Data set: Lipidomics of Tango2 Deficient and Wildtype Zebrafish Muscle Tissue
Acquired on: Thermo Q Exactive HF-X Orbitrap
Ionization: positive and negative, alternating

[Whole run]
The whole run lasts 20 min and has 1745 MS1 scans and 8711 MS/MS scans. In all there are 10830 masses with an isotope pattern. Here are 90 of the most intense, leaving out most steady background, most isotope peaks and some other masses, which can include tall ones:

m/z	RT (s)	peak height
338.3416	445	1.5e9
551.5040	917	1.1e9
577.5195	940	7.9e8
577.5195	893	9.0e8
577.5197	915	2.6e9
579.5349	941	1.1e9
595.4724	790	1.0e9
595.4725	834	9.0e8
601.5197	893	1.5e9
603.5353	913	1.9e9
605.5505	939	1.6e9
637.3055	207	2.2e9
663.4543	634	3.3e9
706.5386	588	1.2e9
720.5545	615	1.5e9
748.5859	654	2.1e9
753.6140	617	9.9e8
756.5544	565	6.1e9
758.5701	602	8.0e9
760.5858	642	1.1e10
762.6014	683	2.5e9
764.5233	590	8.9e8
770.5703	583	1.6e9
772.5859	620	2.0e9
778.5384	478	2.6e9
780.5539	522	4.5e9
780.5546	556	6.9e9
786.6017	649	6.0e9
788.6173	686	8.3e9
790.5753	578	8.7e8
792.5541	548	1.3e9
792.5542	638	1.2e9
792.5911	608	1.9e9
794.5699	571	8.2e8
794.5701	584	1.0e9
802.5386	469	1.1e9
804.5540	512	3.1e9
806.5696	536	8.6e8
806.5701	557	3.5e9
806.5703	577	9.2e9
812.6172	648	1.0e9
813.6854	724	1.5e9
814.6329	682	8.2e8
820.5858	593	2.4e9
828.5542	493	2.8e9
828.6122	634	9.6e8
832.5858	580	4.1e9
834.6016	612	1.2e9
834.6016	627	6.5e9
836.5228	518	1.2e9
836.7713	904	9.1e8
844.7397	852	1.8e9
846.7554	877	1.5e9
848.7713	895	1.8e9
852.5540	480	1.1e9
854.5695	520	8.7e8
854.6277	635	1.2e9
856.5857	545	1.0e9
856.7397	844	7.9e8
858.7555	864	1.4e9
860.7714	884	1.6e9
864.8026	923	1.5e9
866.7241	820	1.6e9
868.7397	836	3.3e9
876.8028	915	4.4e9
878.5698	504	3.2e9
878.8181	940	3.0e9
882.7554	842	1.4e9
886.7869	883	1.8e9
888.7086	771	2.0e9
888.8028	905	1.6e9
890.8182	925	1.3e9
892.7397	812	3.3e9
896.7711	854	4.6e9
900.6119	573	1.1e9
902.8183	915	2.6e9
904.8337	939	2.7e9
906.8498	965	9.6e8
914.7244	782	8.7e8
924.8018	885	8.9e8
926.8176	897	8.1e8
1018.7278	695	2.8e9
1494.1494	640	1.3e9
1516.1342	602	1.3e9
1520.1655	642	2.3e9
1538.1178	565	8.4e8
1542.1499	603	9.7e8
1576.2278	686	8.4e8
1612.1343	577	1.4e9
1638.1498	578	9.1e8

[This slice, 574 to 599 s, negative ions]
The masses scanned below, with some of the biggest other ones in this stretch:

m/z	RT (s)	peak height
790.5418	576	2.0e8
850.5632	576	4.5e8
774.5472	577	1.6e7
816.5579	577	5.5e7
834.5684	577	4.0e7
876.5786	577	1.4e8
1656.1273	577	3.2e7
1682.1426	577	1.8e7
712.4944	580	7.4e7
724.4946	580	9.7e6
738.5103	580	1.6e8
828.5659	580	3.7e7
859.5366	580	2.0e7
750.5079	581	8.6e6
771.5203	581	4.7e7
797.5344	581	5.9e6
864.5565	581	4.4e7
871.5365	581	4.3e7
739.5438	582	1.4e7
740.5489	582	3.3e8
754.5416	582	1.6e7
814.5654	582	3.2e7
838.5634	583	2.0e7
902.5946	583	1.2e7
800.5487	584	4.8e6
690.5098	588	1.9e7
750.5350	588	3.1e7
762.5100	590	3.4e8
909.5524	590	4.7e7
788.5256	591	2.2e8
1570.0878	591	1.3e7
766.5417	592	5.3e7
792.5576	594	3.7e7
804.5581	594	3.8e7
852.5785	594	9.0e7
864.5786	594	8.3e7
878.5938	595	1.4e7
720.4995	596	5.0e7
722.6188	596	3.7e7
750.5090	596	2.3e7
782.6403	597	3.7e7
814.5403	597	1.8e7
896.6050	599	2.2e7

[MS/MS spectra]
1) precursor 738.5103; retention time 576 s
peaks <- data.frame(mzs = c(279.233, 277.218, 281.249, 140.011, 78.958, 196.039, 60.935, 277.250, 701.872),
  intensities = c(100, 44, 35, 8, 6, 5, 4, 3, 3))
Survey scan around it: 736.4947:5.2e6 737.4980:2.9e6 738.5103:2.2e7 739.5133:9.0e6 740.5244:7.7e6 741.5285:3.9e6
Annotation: [M-H]- of PE 36:4, C41H74NO8P (rule-based lipid annotation).
Fragment ions:
  196.039 C5H11NO5P-
  277.218 C18H29O2-
  279.233 C18H31O2-
  281.249 C18H33O2-

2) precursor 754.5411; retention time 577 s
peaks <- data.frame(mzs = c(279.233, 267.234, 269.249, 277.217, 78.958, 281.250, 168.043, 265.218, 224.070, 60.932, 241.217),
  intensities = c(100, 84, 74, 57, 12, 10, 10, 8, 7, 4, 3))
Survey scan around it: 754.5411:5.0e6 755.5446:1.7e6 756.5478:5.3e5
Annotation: C42H77NO8P-; most likely C42H78NO8P as [M-H]-. No structure assigned. Confidence 0.94. Class: Glycerophospholipids.
Fragment ions:
  224.070 C7H15NO5P-
  265.218 C17H29O2-
  267.234 C17H31O2-
  269.249 C17H33O2-
  279.233 C18H31O2-
  281.250 C18H33O2-

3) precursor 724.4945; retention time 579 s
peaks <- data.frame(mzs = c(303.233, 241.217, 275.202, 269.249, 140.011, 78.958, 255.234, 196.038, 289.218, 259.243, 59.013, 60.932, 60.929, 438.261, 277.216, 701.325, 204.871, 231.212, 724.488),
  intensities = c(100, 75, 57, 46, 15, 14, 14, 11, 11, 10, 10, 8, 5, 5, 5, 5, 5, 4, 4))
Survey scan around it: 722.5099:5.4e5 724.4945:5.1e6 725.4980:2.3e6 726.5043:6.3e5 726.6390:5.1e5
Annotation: PE 35:4, C40H72NO8P, [M-H]-; phosphatidylethanolamine by its class-specific fragments.
Fragment ions:
  196.038 C9H8O5-•
  231.212 C17H27-
  241.217 C15H29O2-
  255.234 C16H31O2-
  259.243 C19H31-
  269.249 C17H33O2-
  289.218 C19H29O2-
  724.488 C40H71NO8P- (precursor)

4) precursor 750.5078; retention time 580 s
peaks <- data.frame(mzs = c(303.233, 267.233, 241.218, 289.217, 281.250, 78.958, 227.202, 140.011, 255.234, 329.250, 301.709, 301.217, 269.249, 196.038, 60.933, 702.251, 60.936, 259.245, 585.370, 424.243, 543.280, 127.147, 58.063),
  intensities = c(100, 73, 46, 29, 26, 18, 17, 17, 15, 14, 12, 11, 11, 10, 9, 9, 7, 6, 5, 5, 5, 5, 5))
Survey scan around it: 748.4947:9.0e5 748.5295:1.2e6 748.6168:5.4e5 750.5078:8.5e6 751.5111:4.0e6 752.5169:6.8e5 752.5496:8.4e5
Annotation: Level 3: PE 37:5 | C42H74NO8P | [M-H]-.
Fragment ions:
  196.038 C5H11NO5P-
  227.202 C14H27O2-
  241.218 C15H29O2-
  255.234 C16H31O2-
  259.245 C19H31-
  267.233 C17H31O2-
  281.250 C18H33O2-
  303.233 C20H31O2-
  329.250 C22H33O2-

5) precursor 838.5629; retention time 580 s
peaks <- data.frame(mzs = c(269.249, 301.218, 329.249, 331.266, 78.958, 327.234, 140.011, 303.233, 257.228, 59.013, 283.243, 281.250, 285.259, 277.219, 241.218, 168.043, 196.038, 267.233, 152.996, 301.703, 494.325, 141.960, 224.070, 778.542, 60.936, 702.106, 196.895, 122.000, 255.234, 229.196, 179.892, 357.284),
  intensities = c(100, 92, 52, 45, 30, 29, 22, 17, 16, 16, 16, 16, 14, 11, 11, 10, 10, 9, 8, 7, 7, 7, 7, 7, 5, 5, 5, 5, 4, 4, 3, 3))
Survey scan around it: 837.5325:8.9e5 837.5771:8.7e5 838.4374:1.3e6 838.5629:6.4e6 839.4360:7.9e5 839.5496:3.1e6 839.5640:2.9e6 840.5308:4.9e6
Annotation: The fragments point to phosphatidylcholine: PC 17:0_20:5, C45H80NO8P, [M+HCOO]-.
Fragment ions:
  140.011 C6H4O4-•
  152.996 C3H6O5P-
  168.043 C4H11NO4P-
  196.038 C5H11NO5P-
  224.070 C7H15NO5P-
  241.218 C15H29O2-
  255.234 C16H31O2-
  257.228 C19H29-
  269.249 C17H33O2-
  277.219 C18H29O2-
  281.250 C18H33O2-
  283.243 C21H31-
  301.218 C20H29O2-
  327.234 C22H31O2-
  329.249 C22H33O2-
  331.266 C22H35O2-
  778.542 C44H77NO8P- (loss of C2H4O2)

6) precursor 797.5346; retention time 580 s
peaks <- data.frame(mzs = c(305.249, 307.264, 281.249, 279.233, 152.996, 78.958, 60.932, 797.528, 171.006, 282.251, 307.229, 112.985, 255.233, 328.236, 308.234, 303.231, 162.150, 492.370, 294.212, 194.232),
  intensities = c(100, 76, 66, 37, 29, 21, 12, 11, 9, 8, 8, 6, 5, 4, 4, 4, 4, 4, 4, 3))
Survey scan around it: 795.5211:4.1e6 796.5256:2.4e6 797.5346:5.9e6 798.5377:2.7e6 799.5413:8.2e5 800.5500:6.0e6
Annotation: PG 38:4, C44H79O10P, [M-H]-; phosphatidylglycerol (or its isomer BMP) by its class-specific fragments. Sum composition; the individual chains are not resolved.
Fragment ions:
  152.996 C3H6O5P-
  171.006 C3H8O6P-
  281.249 C18H33O2-
  305.249 C20H33O2-
  307.229 C19H31O3-
  797.528 C44H78O10P- (precursor)

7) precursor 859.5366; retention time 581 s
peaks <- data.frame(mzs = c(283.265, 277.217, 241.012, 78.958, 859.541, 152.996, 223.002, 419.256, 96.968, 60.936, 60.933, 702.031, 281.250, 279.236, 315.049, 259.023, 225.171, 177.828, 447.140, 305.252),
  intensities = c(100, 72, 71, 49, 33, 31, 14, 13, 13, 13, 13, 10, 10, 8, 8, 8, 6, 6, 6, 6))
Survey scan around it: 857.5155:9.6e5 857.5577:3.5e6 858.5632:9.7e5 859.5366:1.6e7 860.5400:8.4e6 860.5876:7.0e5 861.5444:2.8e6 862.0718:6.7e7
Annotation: PI 18:0_18:3, C45H81O13P, [M-H]-; phosphatidylinositol by its class-specific fragments.
Fragment ions:
  152.996 C3H6O5P-
  223.002 C6H8O7P-
  241.012 C6H10O8P-
  259.023 C6H12O9P-
  281.250 C18H33O2-
  283.265 C18H35O2-
  315.049 C9H16O10P-
  859.541 C45H80O13P- (precursor)

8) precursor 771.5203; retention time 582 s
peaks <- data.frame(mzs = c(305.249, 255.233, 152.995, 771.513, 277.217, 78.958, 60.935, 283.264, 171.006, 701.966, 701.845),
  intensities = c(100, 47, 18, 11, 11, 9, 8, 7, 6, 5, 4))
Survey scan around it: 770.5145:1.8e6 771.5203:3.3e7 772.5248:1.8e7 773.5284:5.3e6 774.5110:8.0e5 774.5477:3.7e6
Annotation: Level 3: PG 16:0_20:3 | C42H77O10P | [M-H]-.
Fragment ions:
  305.249 C20H33O2-
  771.513 C42H76O10P- (precursor)

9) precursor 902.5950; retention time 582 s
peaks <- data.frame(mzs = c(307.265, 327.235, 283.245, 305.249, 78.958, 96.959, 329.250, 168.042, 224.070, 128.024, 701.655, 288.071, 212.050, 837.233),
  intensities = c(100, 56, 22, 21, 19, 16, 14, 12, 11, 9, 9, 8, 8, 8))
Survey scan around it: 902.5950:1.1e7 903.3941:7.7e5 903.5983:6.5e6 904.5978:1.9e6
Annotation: C51H85NO10P-; most likely C50H84NO8P as [M+HCOO]-. No structure assigned. Confidence 0.92. Class: Glycerophospholipids.
Fragment ions:
  224.070 C7H15NO5P-
  283.245 C21H31-
  305.249 C20H33O2-
  307.265 C20H35O2-
  327.235 C22H31O2-
  329.250 C22H33O2-

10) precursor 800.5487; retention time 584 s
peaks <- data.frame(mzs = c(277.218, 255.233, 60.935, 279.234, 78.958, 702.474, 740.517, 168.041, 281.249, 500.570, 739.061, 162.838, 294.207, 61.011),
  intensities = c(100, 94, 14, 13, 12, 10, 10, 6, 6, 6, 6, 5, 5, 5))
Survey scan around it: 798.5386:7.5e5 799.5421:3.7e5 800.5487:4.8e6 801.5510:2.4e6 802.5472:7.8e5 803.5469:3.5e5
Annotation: Composition C43H79NO10P-; not identified further. Confidence 1.00. Class: Glycerophospholipids.
Fragment ions:
  255.233 C16H31O2-
  277.218 C18H29O2-
  279.234 C18H31O2-
  702.474 C37H69NO9P- (loss of C6H10O)

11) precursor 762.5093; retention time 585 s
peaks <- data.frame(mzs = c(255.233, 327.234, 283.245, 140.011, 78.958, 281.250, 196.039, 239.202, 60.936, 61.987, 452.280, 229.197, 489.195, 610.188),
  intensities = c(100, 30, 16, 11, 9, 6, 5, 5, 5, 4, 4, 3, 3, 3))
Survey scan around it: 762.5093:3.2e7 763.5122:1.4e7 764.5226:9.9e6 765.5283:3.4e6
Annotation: The fragments point to phosphatidylethanolamine: PE 16:0_22:6, C43H74NO8P, [M-H]-.
Fragment ions:
  196.039 C5H11NO5P-
  239.202 C15H27O2-
  255.233 C16H31O2-
  281.250 C18H33O2-
  283.245 C21H31-
  327.234 C22H31O2-

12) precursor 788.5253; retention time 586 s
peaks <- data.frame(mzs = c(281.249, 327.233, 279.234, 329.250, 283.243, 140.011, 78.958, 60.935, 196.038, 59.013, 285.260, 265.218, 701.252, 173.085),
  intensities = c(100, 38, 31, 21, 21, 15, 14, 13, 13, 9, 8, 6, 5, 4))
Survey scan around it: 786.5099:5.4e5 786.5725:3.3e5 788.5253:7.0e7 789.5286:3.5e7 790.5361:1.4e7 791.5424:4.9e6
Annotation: [M-H]- of PE 40:7, C45H76NO8P (rule-based lipid annotation).
Fragment ions:
  140.011 C6H4O4-•
  196.038 C5H11NO5P-
  265.218 C17H29O2-
  279.234 C18H31O2-
  281.249 C18H33O2-
  285.260 C21H33-
  327.233 C15H36O5P-
  329.250 C22H33O2-

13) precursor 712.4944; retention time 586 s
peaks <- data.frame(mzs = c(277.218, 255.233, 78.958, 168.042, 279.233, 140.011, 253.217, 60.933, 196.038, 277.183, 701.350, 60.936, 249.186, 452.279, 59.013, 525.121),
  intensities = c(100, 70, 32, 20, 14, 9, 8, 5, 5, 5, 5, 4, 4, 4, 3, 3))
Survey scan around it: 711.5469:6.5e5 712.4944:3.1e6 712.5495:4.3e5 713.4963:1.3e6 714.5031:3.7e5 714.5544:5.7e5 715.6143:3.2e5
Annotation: PE 16:0_18:3, C39H72NO8P, [M-H]-; phosphatidylethanolamine by its class-specific fragments.
Fragment ions:
  196.038 C5H11NO5P-
  255.233 C16H31O2-
  277.218 C18H29O2-

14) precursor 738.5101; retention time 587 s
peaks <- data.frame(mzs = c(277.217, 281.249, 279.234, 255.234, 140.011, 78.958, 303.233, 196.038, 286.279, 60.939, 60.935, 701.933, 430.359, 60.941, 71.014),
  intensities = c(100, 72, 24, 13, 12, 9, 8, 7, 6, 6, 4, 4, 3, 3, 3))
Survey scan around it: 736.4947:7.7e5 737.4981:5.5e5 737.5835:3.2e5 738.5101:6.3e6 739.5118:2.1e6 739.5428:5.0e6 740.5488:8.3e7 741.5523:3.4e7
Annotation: Lipid: PE 18:1_18:3 (C41H74NO8P, [M-H]-).
Fragment ions:
  196.038 C5H11NO5P-
  255.234 C16H31O2-
  279.234 C18H31O2-
  303.233 C20H31O2-

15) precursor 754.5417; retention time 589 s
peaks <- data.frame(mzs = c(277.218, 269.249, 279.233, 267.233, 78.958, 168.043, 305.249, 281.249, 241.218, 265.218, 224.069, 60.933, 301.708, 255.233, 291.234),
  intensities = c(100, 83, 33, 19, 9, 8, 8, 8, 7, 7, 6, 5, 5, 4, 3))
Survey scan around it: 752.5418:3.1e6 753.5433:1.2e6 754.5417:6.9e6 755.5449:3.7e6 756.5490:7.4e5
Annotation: C42H77NO8P-; most likely C42H78NO8P as [M-H]-. No structure assigned. Confidence 0.95. Class: Glycerophospholipids.
Fragment ions:
  241.218 C15H29O2-
  255.233 C16H31O2-
  265.218 C17H29O2-
  267.233 C17H31O2-
  269.249 C17H33O2-
  277.218 C18H29O2-
  279.233 C18H31O2-

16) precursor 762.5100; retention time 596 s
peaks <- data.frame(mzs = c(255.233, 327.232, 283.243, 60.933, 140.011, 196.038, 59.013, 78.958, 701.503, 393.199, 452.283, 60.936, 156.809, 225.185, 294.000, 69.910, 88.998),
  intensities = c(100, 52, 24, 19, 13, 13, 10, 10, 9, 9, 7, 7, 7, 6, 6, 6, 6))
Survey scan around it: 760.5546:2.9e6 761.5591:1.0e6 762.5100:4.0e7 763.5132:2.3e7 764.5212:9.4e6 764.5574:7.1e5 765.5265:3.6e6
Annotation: Composition C43H73NO8P-; not identified further. This scan alone may not settle the call.

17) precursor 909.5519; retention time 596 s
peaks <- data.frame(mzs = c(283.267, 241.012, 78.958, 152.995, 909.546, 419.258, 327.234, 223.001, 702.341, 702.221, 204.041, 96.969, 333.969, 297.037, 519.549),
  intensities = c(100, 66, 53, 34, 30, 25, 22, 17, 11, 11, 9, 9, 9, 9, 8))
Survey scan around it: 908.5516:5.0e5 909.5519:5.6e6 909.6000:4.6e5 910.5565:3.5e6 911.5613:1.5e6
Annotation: [M-H]- of PI 18:0_22:6, C49H83O13P (rule-based lipid annotation).
Fragment ions:
  327.234 C22H31O2-
  419.258 C21H40O6P-
  702.341 C34H55O13P-•
  909.546 C49H82O13P- (precursor)

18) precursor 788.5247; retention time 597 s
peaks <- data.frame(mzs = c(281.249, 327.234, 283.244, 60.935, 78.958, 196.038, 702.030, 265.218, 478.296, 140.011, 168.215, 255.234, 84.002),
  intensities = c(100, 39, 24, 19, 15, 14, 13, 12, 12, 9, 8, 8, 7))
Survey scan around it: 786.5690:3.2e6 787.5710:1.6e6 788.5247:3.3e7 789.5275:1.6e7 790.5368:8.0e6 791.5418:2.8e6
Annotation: phosphatidylethanolamine; PE 18:1_22:6; C45H76NO8P; [M-H]-.
Fragment ions:
  196.038 C5H11NO5P-
  255.234 C16H31O2-
  265.218 C17H29O2-
  281.249 C18H33O2-
  283.244 C21H31-
  327.234 C22H31O2-
  478.296 C23H45NO7P-

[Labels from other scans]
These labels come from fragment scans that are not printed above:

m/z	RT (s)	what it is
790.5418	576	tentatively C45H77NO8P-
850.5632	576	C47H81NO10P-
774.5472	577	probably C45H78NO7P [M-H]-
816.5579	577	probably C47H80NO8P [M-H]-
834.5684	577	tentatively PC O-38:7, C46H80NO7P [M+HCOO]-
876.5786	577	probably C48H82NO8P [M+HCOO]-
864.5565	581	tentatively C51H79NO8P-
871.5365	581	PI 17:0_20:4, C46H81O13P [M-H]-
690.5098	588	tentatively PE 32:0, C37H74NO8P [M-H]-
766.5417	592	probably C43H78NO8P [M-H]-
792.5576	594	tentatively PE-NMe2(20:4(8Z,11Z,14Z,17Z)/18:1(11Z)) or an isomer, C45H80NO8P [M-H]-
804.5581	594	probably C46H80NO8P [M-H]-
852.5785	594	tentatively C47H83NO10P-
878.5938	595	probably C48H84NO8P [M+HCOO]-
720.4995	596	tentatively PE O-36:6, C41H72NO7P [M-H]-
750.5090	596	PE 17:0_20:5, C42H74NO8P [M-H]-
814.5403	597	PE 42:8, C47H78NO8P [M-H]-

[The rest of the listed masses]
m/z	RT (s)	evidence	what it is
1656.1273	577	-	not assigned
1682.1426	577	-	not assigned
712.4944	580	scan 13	PE 16:0_18:3, C39H72NO8P [M-H]-
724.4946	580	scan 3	PE 35:4, C40H72NO8P [M-H]-
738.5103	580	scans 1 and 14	PE 36:4, C41H74NO8P [M-H]-
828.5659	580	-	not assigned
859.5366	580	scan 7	PI 18:0_18:3, C45H81O13P [M-H]-
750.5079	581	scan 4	PE 37:5, C42H74NO8P [M-H]-
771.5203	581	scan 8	PG 16:0_20:3 or its isomer BMP, C42H77O10P [M-H]-
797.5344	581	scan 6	PG 38:4 or its isomer BMP, C44H79O10P [M-H]-
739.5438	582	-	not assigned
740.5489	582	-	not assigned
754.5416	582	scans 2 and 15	probably C42H78NO8P [M-H]-
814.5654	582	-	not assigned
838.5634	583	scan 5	PC 17:0_20:5, C45H80NO8P [M+HCOO]-
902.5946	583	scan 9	probably C50H84NO8P [M+HCOO]-
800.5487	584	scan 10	C43H79NO10P-
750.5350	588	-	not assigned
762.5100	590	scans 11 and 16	PE 16:0_22:6, C43H74NO8P [M-H]-
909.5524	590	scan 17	PI 18:0_22:6, C49H83O13P [M-H]-
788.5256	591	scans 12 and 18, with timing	PE 40:7, C45H76NO8P [M-H]-, though it may just be [M+Na-2H]- of the molecule that gives 766.5417 (C43H78NO8P)
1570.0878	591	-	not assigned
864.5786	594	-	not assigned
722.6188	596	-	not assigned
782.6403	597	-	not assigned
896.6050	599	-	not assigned